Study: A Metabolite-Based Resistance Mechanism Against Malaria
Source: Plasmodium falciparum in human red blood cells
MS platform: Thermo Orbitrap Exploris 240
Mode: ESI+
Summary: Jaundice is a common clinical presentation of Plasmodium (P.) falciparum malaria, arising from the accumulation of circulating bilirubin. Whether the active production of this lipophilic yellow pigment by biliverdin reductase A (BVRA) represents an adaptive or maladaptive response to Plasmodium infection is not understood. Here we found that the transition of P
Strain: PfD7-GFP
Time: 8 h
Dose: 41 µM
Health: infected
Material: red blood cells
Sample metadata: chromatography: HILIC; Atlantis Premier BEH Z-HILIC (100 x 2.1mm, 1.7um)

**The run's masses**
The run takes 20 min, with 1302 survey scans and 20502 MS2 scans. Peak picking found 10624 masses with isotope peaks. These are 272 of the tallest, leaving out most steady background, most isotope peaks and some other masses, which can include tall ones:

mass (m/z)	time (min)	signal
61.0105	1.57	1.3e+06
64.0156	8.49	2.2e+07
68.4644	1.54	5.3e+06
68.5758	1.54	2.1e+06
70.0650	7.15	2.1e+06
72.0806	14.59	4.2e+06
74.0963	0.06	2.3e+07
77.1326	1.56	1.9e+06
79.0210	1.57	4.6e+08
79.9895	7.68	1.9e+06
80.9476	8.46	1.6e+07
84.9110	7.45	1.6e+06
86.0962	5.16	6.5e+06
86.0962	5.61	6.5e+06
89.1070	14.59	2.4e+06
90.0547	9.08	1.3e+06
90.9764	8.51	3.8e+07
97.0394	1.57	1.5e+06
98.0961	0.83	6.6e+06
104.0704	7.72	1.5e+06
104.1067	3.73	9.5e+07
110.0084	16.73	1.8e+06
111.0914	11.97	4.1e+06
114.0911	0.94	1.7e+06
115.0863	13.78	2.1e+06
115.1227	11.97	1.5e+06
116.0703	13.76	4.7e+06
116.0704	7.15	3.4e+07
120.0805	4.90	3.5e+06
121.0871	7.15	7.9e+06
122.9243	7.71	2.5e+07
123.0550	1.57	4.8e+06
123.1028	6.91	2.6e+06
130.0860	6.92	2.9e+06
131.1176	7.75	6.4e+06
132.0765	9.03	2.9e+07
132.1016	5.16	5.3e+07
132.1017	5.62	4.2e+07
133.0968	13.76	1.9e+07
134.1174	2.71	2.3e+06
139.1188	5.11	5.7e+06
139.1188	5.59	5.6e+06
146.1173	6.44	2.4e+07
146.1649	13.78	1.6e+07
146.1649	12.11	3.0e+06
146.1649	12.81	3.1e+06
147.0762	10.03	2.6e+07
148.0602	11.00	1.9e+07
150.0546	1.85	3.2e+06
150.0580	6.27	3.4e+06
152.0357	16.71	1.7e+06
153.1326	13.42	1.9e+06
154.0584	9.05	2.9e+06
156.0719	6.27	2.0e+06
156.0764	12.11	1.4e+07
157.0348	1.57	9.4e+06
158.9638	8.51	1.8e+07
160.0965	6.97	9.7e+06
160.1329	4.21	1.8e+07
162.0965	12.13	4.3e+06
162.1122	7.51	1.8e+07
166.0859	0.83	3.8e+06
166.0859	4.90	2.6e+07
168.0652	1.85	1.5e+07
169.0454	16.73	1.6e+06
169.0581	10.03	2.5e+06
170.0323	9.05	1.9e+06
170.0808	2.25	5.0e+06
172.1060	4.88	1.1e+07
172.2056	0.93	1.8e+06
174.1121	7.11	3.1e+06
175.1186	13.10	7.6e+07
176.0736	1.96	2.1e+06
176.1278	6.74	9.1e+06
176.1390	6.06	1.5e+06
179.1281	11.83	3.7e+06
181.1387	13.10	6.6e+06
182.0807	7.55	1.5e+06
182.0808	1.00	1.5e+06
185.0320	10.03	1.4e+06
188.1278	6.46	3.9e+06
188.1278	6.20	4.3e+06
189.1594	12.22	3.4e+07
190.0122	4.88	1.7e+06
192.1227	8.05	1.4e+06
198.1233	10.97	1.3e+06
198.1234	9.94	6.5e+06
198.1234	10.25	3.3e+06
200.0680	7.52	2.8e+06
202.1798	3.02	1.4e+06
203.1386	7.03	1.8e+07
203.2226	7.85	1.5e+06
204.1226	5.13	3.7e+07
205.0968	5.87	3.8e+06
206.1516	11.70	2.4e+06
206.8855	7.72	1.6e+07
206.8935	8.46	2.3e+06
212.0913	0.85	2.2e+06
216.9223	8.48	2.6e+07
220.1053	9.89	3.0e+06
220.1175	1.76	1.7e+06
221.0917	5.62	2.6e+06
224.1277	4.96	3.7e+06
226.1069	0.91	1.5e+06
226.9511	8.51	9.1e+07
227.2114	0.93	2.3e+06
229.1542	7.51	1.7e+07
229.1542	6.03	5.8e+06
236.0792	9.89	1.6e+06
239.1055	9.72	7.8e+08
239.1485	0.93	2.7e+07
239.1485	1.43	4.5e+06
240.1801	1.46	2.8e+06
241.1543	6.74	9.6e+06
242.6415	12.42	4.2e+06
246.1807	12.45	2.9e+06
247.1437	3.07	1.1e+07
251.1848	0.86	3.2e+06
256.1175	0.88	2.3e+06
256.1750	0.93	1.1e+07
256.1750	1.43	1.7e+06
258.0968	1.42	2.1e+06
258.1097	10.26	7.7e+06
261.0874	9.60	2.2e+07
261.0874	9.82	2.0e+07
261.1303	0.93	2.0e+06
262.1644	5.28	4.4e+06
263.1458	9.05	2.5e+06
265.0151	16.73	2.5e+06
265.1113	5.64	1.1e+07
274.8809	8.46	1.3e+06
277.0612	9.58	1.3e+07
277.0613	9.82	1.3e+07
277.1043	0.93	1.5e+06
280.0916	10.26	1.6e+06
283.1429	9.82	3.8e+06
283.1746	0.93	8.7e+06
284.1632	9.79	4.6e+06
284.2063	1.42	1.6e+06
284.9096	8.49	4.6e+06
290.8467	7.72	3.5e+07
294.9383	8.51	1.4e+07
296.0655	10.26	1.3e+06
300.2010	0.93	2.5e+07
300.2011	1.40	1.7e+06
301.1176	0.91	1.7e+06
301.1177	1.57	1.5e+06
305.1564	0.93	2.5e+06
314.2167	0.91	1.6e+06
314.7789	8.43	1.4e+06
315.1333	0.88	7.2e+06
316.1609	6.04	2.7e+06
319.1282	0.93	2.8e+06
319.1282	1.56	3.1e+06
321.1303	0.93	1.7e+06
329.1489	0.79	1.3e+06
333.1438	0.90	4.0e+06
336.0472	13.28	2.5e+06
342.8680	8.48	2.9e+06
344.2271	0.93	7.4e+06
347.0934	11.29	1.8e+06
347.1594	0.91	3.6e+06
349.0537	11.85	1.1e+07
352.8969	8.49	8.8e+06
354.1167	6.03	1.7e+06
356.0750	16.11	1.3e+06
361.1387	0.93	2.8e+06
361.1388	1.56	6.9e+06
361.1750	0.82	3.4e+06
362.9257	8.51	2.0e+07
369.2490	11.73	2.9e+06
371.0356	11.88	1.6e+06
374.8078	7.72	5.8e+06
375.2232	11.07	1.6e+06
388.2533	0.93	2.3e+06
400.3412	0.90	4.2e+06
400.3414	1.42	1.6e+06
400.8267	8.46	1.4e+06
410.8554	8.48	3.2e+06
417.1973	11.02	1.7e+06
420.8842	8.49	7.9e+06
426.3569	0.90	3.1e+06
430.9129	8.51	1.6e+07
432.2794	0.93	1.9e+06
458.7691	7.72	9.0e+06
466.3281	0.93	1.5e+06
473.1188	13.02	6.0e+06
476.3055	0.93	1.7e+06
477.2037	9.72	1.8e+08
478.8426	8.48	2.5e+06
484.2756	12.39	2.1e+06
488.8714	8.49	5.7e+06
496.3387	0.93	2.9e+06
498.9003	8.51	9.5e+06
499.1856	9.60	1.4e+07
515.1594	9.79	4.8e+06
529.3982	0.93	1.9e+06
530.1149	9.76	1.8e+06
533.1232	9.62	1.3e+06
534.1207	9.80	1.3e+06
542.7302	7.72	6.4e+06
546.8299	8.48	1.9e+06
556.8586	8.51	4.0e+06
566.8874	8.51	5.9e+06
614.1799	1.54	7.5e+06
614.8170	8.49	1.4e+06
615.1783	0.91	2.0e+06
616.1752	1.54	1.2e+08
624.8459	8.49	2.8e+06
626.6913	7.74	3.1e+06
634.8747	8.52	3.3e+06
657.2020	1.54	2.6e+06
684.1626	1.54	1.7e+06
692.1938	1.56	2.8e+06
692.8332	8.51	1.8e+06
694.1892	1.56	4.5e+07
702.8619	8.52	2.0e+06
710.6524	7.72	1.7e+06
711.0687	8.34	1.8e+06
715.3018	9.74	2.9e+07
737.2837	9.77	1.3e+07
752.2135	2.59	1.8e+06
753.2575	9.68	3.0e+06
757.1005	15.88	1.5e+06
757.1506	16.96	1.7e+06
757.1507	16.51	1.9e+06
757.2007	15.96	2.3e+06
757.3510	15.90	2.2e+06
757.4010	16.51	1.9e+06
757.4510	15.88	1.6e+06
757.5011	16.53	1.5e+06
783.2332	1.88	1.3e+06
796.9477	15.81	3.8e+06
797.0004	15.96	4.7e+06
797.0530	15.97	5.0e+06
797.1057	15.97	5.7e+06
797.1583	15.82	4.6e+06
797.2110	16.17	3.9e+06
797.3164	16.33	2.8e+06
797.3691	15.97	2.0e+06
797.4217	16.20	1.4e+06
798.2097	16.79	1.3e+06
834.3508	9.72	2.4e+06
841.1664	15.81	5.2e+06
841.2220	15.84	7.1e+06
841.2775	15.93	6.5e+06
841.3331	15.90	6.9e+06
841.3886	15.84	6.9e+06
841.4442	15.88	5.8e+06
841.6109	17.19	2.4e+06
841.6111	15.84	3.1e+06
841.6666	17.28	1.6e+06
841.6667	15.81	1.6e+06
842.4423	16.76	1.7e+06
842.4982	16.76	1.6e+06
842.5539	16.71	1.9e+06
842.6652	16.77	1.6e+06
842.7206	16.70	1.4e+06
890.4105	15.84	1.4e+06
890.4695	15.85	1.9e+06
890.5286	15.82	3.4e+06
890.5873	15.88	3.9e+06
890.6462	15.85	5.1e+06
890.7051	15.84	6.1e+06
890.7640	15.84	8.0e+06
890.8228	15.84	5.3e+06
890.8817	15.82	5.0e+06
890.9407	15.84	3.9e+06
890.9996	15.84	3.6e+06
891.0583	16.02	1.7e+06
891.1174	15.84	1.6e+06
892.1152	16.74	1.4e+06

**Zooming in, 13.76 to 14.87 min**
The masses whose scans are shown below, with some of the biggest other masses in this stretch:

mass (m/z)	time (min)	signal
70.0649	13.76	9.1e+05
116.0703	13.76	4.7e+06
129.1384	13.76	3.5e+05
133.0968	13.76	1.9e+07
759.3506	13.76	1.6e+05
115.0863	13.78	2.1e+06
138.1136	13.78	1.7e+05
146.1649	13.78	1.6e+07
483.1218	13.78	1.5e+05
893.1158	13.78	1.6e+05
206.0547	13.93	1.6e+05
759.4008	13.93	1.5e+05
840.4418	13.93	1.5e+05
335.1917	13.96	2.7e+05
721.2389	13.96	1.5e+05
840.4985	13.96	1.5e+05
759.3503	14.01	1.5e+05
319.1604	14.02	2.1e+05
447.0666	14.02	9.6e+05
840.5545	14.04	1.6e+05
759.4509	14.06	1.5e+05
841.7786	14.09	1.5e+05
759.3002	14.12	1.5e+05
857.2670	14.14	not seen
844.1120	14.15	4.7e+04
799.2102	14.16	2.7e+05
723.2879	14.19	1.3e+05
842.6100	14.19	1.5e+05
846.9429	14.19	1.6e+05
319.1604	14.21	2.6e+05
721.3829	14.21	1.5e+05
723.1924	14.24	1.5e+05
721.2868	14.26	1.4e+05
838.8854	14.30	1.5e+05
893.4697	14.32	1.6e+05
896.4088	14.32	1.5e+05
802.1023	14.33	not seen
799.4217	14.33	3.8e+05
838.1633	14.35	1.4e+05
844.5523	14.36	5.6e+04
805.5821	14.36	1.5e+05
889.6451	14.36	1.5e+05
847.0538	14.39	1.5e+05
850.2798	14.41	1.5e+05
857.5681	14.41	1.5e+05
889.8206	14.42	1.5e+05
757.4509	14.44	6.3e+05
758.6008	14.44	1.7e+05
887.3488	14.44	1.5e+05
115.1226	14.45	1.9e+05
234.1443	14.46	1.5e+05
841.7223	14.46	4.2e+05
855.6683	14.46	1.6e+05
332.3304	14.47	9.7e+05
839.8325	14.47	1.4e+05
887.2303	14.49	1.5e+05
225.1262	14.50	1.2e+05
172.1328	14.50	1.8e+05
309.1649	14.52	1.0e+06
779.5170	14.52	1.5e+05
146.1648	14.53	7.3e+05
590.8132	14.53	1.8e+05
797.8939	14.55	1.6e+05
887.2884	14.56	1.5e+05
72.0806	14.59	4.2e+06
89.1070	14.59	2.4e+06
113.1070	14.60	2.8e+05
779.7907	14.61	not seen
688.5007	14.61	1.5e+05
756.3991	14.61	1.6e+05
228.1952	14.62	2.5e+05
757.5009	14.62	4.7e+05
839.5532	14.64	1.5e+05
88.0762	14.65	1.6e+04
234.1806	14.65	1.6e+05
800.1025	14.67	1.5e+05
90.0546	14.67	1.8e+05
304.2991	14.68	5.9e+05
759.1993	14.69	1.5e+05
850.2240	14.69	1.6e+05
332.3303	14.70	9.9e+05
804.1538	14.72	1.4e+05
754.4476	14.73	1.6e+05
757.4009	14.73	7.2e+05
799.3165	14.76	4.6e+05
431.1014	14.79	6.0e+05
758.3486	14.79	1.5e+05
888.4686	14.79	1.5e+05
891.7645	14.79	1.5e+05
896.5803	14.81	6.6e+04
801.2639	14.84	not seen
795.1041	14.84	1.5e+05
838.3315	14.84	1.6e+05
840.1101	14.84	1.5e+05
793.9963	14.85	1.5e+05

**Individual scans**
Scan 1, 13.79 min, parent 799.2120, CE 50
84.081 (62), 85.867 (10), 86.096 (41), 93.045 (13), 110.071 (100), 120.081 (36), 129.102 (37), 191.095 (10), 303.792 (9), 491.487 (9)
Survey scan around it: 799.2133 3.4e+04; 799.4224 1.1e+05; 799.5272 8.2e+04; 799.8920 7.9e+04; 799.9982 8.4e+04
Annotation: By mass alone: 129.102 C6H13N2O+, 120.081 C8H10N+, 110.071 C5H8N3+, 93.045 C5H5N2+, 86.096 C5H12N+, 84.081 C5H10N+. Often a marker: 120.081 (phenylalanine immonium), 110.071 (histidine immonium), 86.096 (leucine or isoleucine immonium); isomers are possible. The spectrum may be mixed.

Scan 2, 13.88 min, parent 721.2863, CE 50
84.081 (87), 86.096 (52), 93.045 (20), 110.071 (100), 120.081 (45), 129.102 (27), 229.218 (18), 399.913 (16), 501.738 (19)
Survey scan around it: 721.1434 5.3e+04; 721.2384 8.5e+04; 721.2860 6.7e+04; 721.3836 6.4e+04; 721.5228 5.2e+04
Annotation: By mass alone: 129.102 C6H13N2O+, 120.081 C8H10N+, 110.071 C5H8N3+, 93.045 C5H5N2+, 86.096 C5H12N+, 84.081 C5H10N+. Often a marker: 120.081 (phenylalanine immonium), 110.071 (histidine immonium), 86.096 (leucine or isoleucine immonium); isomers are possible. The spectrum may be mixed.

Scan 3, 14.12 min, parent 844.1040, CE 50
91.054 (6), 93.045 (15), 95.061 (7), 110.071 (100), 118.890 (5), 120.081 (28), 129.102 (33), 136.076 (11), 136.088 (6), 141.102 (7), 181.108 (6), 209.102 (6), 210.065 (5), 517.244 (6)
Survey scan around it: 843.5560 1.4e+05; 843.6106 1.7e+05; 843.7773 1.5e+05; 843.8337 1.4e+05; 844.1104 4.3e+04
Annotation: By mass alone: 141.102 C7H13N2O+, 136.076 C8H10NO+, 129.102 C6H13N2O+, 120.081 C8H10N+, 110.071 C5H8N3+, 95.061 C5H7N2+, 93.045 C5H5N2+, 91.054 C7H7+. Often a marker: 120.081 (phenylalanine immonium), 110.071 (histidine immonium); isomers are possible. The spectrum may be mixed.

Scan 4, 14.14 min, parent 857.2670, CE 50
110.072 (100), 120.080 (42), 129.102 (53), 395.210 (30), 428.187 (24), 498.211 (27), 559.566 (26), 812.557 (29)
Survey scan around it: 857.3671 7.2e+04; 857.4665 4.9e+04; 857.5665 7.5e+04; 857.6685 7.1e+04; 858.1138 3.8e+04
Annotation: By mass alone: 129.102 C6H13N2O+, 120.080 C8H10N+, 110.072 C5H8N3+. Often a marker: 120.080 (phenylalanine immonium), 110.072 (histidine immonium); isomers are possible.

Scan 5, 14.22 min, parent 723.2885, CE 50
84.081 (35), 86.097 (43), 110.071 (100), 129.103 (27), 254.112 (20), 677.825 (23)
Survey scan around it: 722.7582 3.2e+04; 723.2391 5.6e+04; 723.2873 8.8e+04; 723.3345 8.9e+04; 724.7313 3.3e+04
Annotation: By mass alone: 110.071 C5H8N3+, 86.097 C5H12N+, 84.081 C5H10N+. Often a marker: 110.071 (histidine immonium), 86.097 (leucine or isoleucine immonium), 84.081 (lysine or pipecolate immonium); isomers are possible. The spectrum may be mixed.

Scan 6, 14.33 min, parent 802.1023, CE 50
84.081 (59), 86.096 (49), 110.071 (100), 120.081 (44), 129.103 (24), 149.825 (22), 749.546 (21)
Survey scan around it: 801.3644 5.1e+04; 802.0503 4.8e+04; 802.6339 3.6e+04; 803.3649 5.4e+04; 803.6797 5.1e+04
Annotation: By mass alone: 120.081 C8H10N+, 110.071 C5H8N3+, 86.096 C5H12N+, 84.081 C5H10N+. Often a marker: 120.081 (phenylalanine immonium), 110.071 (histidine immonium), 86.096 (leucine or isoleucine immonium); isomers are possible.

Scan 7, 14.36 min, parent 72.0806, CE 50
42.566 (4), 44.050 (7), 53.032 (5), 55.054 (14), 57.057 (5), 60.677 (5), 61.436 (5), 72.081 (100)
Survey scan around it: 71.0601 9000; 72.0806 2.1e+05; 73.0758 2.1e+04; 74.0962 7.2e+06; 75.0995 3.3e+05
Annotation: Ion C4H10N+, likely [M+H]+ of C4H9N; structure open.

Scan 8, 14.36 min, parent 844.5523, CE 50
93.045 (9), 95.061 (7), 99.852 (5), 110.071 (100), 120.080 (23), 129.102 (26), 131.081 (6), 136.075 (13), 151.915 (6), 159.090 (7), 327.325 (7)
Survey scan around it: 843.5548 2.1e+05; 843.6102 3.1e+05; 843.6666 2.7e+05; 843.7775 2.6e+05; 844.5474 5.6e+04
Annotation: By mass alone: 136.075 C8H10NO+, 129.102 C6H13N2O+, 120.080 C8H10N+, 110.071 C5H8N3+, 95.061 C5H7N2+, 93.045 C5H5N2+. Often a marker: 120.080 (phenylalanine immonium), 110.071 (histidine immonium); isomers are possible. The spectrum may be mixed.

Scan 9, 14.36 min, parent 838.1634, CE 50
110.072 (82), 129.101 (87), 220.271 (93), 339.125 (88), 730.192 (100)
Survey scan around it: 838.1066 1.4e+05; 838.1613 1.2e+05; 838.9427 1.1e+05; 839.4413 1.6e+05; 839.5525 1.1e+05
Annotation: Best ion formula, uncertain: C25H43N7O17P3S+. A better scan would help confirm this. (p = 0.70) The spectrum may be mixed.
Possible structures for C25H42N7O17P3S [M+H]+ (probability): butanoyl-CoA, CCCC(=O)SCCNC(=O)CCNC(=O)C(O)C(C)(C)COP(=O)(O)OP(=O)(O)OCC1OC(n2cnc3c(N)ncnc32)C(O)C1OP(=O)(O)O 0.18; none of these 0.82
Assigned peaks: 129.101 C6H13N2O+

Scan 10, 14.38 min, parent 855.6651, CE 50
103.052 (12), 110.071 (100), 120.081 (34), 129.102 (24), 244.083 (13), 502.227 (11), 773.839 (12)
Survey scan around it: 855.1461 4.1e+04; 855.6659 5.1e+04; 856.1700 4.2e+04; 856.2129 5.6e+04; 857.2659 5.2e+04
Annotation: By mass alone: 129.102 C6H13N2O+, 120.081 C8H10N+, 110.071 C5H8N3+. Often a marker: 120.081 (phenylalanine immonium), 110.071 (histidine immonium); isomers are possible. The spectrum may be mixed.

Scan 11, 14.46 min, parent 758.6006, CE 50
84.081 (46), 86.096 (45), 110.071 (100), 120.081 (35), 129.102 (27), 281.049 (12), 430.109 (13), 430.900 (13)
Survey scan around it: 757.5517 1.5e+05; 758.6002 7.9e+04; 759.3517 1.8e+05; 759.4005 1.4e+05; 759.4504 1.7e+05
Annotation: By mass alone: 129.102 C6H13N2O+, 120.081 C8H10N+, 110.071 C5H8N3+, 86.096 C5H12N+, 84.081 C5H10N+. Often a marker: 120.081 (phenylalanine immonium), 110.071 (histidine immonium), 86.096 (leucine or isoleucine immonium); isomers are possible. The spectrum may be mixed.

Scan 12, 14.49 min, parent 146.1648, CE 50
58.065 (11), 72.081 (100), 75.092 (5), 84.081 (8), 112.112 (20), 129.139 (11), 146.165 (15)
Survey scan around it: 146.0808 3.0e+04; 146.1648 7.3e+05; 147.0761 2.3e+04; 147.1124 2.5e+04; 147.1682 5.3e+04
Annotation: [M+H]+ of spermidine (C7H19N3); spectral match. NCCCCNCCCN. (Organic nitrogen compounds > Organonitrogen compounds).
Assigned peaks: 58.065 C3H8N+ loss of C4H12N2; 72.081 C4H10N+ (piece *CCCCN); 75.092 C3H11N2+ loss of C4H9N; 129.139 C7H17N2+ loss of NH3; 146.165 C7H20N3+ (precursor)

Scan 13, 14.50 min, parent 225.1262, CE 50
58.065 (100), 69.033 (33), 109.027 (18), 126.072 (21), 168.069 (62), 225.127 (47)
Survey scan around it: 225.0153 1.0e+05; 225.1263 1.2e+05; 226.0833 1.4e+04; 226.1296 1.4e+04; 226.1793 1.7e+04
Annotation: Composition C8H21N2O3S+; not identified further. (p = 0.99).
Possible structures for C8H20N2O3S [M+H]+ (probability): 3-[3-aminopropyl(dimethyl)azaniumyl]propane-1-sulfonate, C[N+](C)(CCCN)CCCS(=O)(=O)[O-] 0.12; none of these 0.88
Assigned peaks: 58.065 C3H8N+ loss of C5H13NO3S; 69.033 C4H5O+; 109.027 C6H5O2+; 168.069 C5H14NO3S+ loss of C3H7N; 225.127 C8H21N2O3S+ (precursor)

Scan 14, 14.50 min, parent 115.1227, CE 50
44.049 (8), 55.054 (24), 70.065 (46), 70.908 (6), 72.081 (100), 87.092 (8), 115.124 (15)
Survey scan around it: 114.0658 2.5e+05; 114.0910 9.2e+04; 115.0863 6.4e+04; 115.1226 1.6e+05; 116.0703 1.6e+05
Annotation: Ion C6H15N2+, likely [M+H]+ of C6H14N2; structure open. (p = 0.74).
Possible structures for C6H14N2 [M+H]+ (probability): 2,4,5-trimethylimidazolidine, CC1NC(C)C(C)N1 0.05; 2-methyl-1,3-diazepane, CC1NCCCCN1 0.04; N'-ethenylbutane-1,4-diamine, C=CNCCCCN 0.04; 2-(aziridin-1-yl)-2-methylpropan-1-amine, CC(C)(CN)N1CC1 0.03; none of these 0.84
Assigned peaks: 44.049 C2H6N+ loss of C4H9N; 55.054 C4H7+ loss of C2H8N2; 70.065 C4H8N+ loss of C2H7N; 72.081 C4H10N+ loss of C2H5N; 87.092 C4H11N2+ loss of C2H4; 115.124 C6H15N2+ (precursor)

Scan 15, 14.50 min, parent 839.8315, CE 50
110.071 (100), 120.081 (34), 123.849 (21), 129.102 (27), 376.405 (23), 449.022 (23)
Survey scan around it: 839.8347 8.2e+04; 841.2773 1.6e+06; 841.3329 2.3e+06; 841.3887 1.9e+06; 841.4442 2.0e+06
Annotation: By mass alone: 129.102 C6H13N2O+, 110.071 C5H8N3+. Often a marker: 110.071 (histidine immonium); isomers are possible. The spectrum may be mixed.

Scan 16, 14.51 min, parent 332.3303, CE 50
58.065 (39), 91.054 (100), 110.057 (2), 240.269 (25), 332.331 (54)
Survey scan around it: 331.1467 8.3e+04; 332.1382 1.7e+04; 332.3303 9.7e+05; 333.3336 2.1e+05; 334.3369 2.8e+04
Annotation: Composition C23H42N+; not identified further. (p = 1.00). Class: Benzene and substituted derivatives.
Assigned peaks: 58.065 C3H8N+; 91.054 C7H7+; 240.269 C16H34N+ loss of C7H8; 332.331 C23H42N+ (precursor)

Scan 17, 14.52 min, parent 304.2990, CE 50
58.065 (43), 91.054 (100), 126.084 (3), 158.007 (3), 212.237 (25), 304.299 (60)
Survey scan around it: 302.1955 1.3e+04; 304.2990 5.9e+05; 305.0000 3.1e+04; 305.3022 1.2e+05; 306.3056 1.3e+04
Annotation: Composition C21H38N+; not identified further. (p = 1.00). Class: Benzene and substituted derivatives.
Assigned peaks: 58.065 C3H8N+; 91.054 C7H7+; 212.237 C14H30N+ loss of C7H8; 304.299 C21H38N+ (precursor)

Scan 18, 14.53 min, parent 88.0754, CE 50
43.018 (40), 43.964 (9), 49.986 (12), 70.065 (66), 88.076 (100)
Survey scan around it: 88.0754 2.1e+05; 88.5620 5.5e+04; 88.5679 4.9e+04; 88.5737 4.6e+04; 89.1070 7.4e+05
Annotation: Composition C4H10NO+; not identified further. (p = 0.95).
Possible structures for C4H9NO [M+H]+ (probability): 2-(1-Aziridinyl)ethanol, OCCN1CC1 0.14; none of these 0.86
Assigned peaks: 43.018 C2H3O+ loss of C2H7N; 70.065 C4H8N+ loss of H2O; 88.076 C4H10NO+ (precursor)

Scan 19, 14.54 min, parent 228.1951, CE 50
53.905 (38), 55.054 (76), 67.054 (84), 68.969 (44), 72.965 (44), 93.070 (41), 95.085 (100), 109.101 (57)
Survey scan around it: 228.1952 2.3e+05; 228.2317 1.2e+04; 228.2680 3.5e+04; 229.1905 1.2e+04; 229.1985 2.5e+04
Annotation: Composition C13H26NO2+; not identified further. (p = 1.00).
Assigned peaks: 55.054 C4H7+ loss of C9H19NO2; 67.054 C5H7+ loss of C8H19NO2; 93.070 C7H9+; 95.085 C7H11+ loss of C6H15NO2; 109.101 C8H13+ loss of C5H13NO2

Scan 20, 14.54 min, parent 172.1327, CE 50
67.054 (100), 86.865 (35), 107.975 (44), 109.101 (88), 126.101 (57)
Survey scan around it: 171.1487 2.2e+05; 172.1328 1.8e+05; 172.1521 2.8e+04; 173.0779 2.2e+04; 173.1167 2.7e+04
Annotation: Composition C9H18NO2+; not identified further. (p = 0.99).
Assigned peaks: 67.054 C5H7+ loss of C4H11NO2; 109.101 C8H13+ loss of CH5NO2

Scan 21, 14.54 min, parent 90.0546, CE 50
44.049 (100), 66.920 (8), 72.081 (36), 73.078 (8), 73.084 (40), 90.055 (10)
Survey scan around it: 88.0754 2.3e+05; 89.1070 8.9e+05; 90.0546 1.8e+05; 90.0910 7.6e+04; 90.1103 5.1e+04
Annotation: Ion C3H8NO2+, likely [M+H]+ of C3H7NO2; structure open. (p = 0.97). Class: Carboxylic acids and derivatives.
Possible structures for C3H7NO2 [M+H]+ (probability): Alanine, CC(N)C(=O)O 0.30; Sarcosine, CNCC(=O)O 0.06; none of these 0.64
Assigned peaks: 44.049 C2H6N+ loss of CH2O2; 90.055 C3H8NO2+ (precursor)

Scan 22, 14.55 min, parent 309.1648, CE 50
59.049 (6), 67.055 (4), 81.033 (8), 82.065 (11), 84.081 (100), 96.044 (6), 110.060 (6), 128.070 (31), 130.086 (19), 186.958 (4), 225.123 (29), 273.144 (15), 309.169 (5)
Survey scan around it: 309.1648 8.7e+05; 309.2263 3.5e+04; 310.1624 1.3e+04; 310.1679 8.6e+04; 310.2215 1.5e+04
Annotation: Tentative: fructosyl-lysine (C12H24N2O7, [M+H]+), C(CCC(N)C(=O)O)CNCC(=O)C(O)C(O)C(O)CO, or a close isomer. (Organic acids and derivatives / Carboxylic acids and derivatives).
Assigned peaks: 67.055 C5H7+; 81.033 C5H5O+; 82.065 C5H8N+; 84.081 C5H10N+; 96.044 C5H6NO+; 110.060 C6H8NO+; 128.070 C6H10NO2+ loss of C6H15NO5; 130.086 C6H12NO2+ loss of C6H13NO5; 225.123 C11H17N2O3+; 273.144 C12H21N2O5+ loss of 2 H2O; 309.169 C12H25N2O7+ (precursor)

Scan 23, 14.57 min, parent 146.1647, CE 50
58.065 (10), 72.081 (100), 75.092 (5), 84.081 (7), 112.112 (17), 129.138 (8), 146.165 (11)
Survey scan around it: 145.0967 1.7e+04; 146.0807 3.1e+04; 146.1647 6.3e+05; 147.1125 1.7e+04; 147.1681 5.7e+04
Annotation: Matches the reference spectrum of spermidine. Formula C7H19N3, ion [M+H]+, structure NCCCCNCCCN. (Organic nitrogen compounds / Organonitrogen compounds).
Assigned peaks: 58.065 C3H8N+ loss of C4H12N2; 72.081 C4H10N+ (piece *CCCCN); 75.092 C3H11N2+ loss of C4H9N; 129.138 C7H17N2+ loss of NH3; 146.165 C7H20N3+ (precursor)

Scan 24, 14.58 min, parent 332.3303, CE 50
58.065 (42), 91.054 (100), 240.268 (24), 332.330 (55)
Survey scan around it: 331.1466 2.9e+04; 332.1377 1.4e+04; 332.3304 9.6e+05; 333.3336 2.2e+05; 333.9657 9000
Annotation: Composition C23H42N+; not identified further. (p = 1.00). Class: Benzene and substituted derivatives.
Assigned peaks: 58.065 C3H8N+; 91.054 C7H7+; 240.268 C16H34N+ loss of C7H8; 332.330 C23H42N+ (precursor)

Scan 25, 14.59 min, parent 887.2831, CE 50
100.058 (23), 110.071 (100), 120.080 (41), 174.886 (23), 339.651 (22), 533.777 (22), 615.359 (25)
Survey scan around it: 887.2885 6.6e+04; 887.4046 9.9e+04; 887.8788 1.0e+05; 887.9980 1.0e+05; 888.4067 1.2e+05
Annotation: By mass alone: 120.080 C8H10N+, 110.071 C5H8N3+. Often a marker: 120.080 (phenylalanine immonium), 110.071 (histidine immonium); isomers are possible. The spectrum may be mixed.

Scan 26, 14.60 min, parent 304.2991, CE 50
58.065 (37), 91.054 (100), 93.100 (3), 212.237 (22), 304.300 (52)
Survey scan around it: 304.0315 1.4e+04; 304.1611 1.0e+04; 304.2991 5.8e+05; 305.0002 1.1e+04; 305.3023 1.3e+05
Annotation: Benzododecinium, CCCCCCCCCCCC[N+](C)(C)Cc1ccccc1 or a close isomer (C21H38N, [M]+). (p = 0.97). Class: Benzene and substituted derivatives.
Assigned peaks: 58.065 C3H8N+; 91.054 C7H7+; 212.237 C14H30N+ loss of C7H8; 304.300 C21H38N+ (precursor)

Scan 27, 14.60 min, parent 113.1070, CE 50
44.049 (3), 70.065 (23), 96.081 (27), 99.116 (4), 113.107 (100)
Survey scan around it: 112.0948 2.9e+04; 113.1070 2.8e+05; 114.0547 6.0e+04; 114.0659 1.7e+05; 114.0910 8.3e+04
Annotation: Composition C6H13N2+; not identified further. (p = 1.00).
Possible structures for C6H12N2 [M+H]+ (probability): 2,4,5-trimethyl-2,3-dihydro-1H-imidazole, CC1=C(C)NC(C)N1 0.06; 5,6-dimethyl-1,2,3,6-tetrahydropyrazine, CC1=NCCNC1C 0.06; 1,2,3,6,7,8-hexahydro-1,4-diazocine, C1=NCCNCCC1 0.06; 1-[(2R)-pyrrolidin-2-yl]ethanimine, CC(=N)C1CCCN1 0.03; none of these 0.79
Assigned peaks: 44.049 C2H6N+ loss of C4H7N; 70.065 C4H8N+ loss of C2H5N; 96.081 C6H10N+ loss of NH3; 113.107 C6H13N2+ (precursor)

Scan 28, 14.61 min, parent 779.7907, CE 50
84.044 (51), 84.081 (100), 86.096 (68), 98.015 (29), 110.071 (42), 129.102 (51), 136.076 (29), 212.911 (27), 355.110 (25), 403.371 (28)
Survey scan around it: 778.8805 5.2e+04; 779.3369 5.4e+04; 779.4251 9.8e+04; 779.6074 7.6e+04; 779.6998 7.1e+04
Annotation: By mass alone: 129.102 C6H13N2O+, 110.071 C5H8N3+, 86.096 C5H12N+, 84.081 C5H10N+, 84.044 C4H6NO+. Often a marker: 110.071 (histidine immonium), 86.096 (leucine or isoleucine immonium), 84.081 (lysine or pipecolate immonium); isomers are possible.

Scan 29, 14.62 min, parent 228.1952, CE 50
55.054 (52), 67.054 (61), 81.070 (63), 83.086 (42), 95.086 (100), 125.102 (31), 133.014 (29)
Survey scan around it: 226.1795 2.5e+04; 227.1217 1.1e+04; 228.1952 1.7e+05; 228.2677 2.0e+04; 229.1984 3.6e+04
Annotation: Composition C13H26NO2+; not identified further. (p = 1.00).
Assigned peaks: 55.054 C4H7+ loss of C9H19NO2; 67.054 C5H7+ loss of C8H19NO2; 81.070 C6H9+ loss of C7H17NO2; 83.086 C6H11+ loss of C7H15NO2; 95.086 C7H11+ loss of C6H15NO2

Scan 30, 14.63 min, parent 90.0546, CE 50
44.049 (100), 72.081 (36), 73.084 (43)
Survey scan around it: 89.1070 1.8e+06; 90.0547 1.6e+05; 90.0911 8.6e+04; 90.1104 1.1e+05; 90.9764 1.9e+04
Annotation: Ion C3H8NO2+, likely [M+H]+ of C3H7NO2; structure open. (p = 0.97). Class: Carboxylic acids and derivatives.
Possible structures for C3H7NO2 [M+H]+ (probability): Alanine, CC(N)C(=O)O 0.30; Sarcosine, CNCC(=O)O 0.06; none of these 0.64
Assigned peaks: 44.049 C2H6N+ loss of CH2O2

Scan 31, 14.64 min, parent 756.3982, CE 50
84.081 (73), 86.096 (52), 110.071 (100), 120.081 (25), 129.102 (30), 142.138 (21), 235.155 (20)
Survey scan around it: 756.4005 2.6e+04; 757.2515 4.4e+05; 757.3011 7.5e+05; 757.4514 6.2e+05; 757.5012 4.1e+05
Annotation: By mass alone: 129.102 C6H13N2O+, 120.081 C8H10N+, 110.071 C5H8N3+, 86.096 C5H12N+, 84.081 C5H10N+. Often a marker: 120.081 (phenylalanine immonium), 110.071 (histidine immonium), 86.096 (leucine or isoleucine immonium); isomers are possible. The spectrum may be mixed.

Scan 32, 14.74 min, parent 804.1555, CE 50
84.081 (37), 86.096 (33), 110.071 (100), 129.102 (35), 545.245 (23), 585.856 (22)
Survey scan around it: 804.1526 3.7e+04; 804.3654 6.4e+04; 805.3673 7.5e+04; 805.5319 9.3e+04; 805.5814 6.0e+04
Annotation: By mass alone: 129.102 C6H13N2O+, 110.071 C5H8N3+, 86.096 C5H12N+, 84.081 C5H10N+. Often a marker: 110.071 (histidine immonium), 86.096 (leucine or isoleucine immonium), 84.081 (lysine or pipecolate immonium); isomers are possible. The spectrum may be mixed.

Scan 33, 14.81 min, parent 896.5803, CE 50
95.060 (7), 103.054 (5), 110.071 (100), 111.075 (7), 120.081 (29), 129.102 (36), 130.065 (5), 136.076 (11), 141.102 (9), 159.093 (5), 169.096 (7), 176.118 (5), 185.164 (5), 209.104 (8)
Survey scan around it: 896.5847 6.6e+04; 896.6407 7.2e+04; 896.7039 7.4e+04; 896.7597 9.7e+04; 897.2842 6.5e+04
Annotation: By mass alone: 141.102 C7H13N2O+, 136.076 C8H10NO+, 129.102 C6H13N2O+, 120.081 C8H10N+, 110.071 C5H8N3+, 95.060 C5H7N2+. Often a marker: 120.081 (phenylalanine immonium), 110.071 (histidine immonium); isomers are possible. The spectrum may be mixed.

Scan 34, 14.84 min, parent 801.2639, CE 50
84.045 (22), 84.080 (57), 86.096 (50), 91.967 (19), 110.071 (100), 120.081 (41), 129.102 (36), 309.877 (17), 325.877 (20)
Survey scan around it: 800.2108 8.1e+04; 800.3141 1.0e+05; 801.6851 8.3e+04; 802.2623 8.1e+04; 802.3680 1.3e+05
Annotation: By mass alone: 129.102 C6H13N2O+, 120.081 C8H10N+, 110.071 C5H8N3+, 86.096 C5H12N+, 84.080 C5H10N+. Often a marker: 120.081 (phenylalanine immonium), 110.071 (histidine immonium), 86.096 (leucine or isoleucine immonium); isomers are possible.

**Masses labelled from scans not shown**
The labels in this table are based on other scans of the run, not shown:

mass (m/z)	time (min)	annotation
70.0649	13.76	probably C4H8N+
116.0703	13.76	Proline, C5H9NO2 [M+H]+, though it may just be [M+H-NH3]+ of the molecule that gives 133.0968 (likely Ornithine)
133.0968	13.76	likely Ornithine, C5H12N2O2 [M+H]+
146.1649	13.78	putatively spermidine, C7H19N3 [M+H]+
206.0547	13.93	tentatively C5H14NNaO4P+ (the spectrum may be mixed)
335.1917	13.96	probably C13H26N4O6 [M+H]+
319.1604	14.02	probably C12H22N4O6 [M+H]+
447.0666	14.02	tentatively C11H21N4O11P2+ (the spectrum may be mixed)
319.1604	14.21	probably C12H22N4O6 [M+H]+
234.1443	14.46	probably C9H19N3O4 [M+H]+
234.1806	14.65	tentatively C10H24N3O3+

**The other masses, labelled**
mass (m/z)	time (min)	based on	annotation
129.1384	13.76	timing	probably [M+H-NH3]+ of the molecule that gives 146.1649 (putatively spermidine)
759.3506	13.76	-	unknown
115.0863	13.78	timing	probably [M+H-H2O]+ of the molecule that gives 133.0968 (likely Ornithine)
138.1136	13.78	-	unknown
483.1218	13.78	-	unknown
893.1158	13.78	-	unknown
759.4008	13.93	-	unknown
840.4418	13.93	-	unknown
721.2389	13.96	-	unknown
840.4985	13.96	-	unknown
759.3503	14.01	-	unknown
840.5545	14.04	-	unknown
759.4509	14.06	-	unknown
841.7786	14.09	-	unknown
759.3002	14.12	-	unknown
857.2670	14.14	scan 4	unknown
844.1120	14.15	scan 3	unknown
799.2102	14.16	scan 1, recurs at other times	unknown (perhaps background, or a peak's tail)
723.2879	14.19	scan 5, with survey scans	probably an isotope peak of 721.2868
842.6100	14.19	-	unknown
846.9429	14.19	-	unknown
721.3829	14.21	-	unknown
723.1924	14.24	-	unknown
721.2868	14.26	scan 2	unknown
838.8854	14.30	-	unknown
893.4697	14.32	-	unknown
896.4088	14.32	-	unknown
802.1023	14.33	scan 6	unknown
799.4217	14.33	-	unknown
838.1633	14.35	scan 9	tentatively C25H43N7O17P3S+ (the spectrum may be mixed)
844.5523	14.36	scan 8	unknown
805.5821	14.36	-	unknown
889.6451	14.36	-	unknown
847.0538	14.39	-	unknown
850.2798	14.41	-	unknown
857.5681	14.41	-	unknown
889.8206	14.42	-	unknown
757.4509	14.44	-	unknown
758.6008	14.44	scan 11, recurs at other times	unknown (perhaps background, or a peak's tail)
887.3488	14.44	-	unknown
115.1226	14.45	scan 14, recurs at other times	probably C6H14N2 [M+H]+ (perhaps background, or a peak's tail)
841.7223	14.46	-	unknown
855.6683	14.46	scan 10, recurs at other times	unknown (perhaps background, or a peak's tail)
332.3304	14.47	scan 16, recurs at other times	C23H42N+ (perhaps background, or a peak's tail)
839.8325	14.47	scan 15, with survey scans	probably an isotope peak of 839.4954
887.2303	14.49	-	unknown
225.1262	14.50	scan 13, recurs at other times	C8H21N2O3S+ (perhaps background, or a peak's tail)
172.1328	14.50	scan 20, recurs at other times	C9H18NO2+ (perhaps background, or a peak's tail)
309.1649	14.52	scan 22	tentatively fructosyl-lysine or an isomer, C12H24N2O7 [M+H]+
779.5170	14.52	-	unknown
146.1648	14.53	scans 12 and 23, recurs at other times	putatively spermidine, C7H19N3 [M+H]+ (perhaps background, or a peak's tail)
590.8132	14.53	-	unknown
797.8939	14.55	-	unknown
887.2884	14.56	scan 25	unknown
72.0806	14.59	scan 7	probably C4H9N [M+H]+
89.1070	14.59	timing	probably [M+NH4]+ of the molecule that gives 72.0806 (C4H9N)
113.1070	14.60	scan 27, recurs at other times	C6H13N2+ (perhaps background, or a peak's tail)
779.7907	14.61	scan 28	unknown
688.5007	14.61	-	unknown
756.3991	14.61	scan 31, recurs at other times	unknown (perhaps background, or a peak's tail)
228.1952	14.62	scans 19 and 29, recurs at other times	C13H26NO2+ (perhaps background, or a peak's tail)
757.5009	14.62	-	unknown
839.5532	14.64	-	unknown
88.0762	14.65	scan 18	C4H10NO+
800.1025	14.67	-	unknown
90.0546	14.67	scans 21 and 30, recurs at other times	probably C3H7NO2 [M+H]+ (perhaps background, or a peak's tail)
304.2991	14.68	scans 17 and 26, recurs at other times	Benzododecinium or an isomer, C21H38N [M]+, usually a lab contaminant (perhaps background, or a peak's tail)
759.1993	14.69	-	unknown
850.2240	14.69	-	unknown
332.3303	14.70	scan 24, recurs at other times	C23H42N+ (perhaps background, or a peak's tail)
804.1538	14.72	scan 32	unknown
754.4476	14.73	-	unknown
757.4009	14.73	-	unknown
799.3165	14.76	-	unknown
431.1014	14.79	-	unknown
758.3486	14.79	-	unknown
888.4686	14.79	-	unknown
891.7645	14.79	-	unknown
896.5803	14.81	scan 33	unknown
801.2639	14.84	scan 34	unknown
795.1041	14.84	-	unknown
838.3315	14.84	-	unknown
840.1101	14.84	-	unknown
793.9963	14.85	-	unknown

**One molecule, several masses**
- At 13.76 min, 2 masses probably come from one molecule, likely Ornithine (C5H12N2O2): 133.0968 [M+H]+ and 115.0863 [M+H-H2O]+.
- At 13.78 min, 2 masses probably come from one molecule, putatively spermidine (C7H19N3): 146.1649 [M+H]+ and 129.1384 [M+H-NH3]+.
- At 14.59 min, 2 masses probably come from one molecule, C4H9N: 72.0806 [M+H]+ and 89.1070 [M+NH4]+.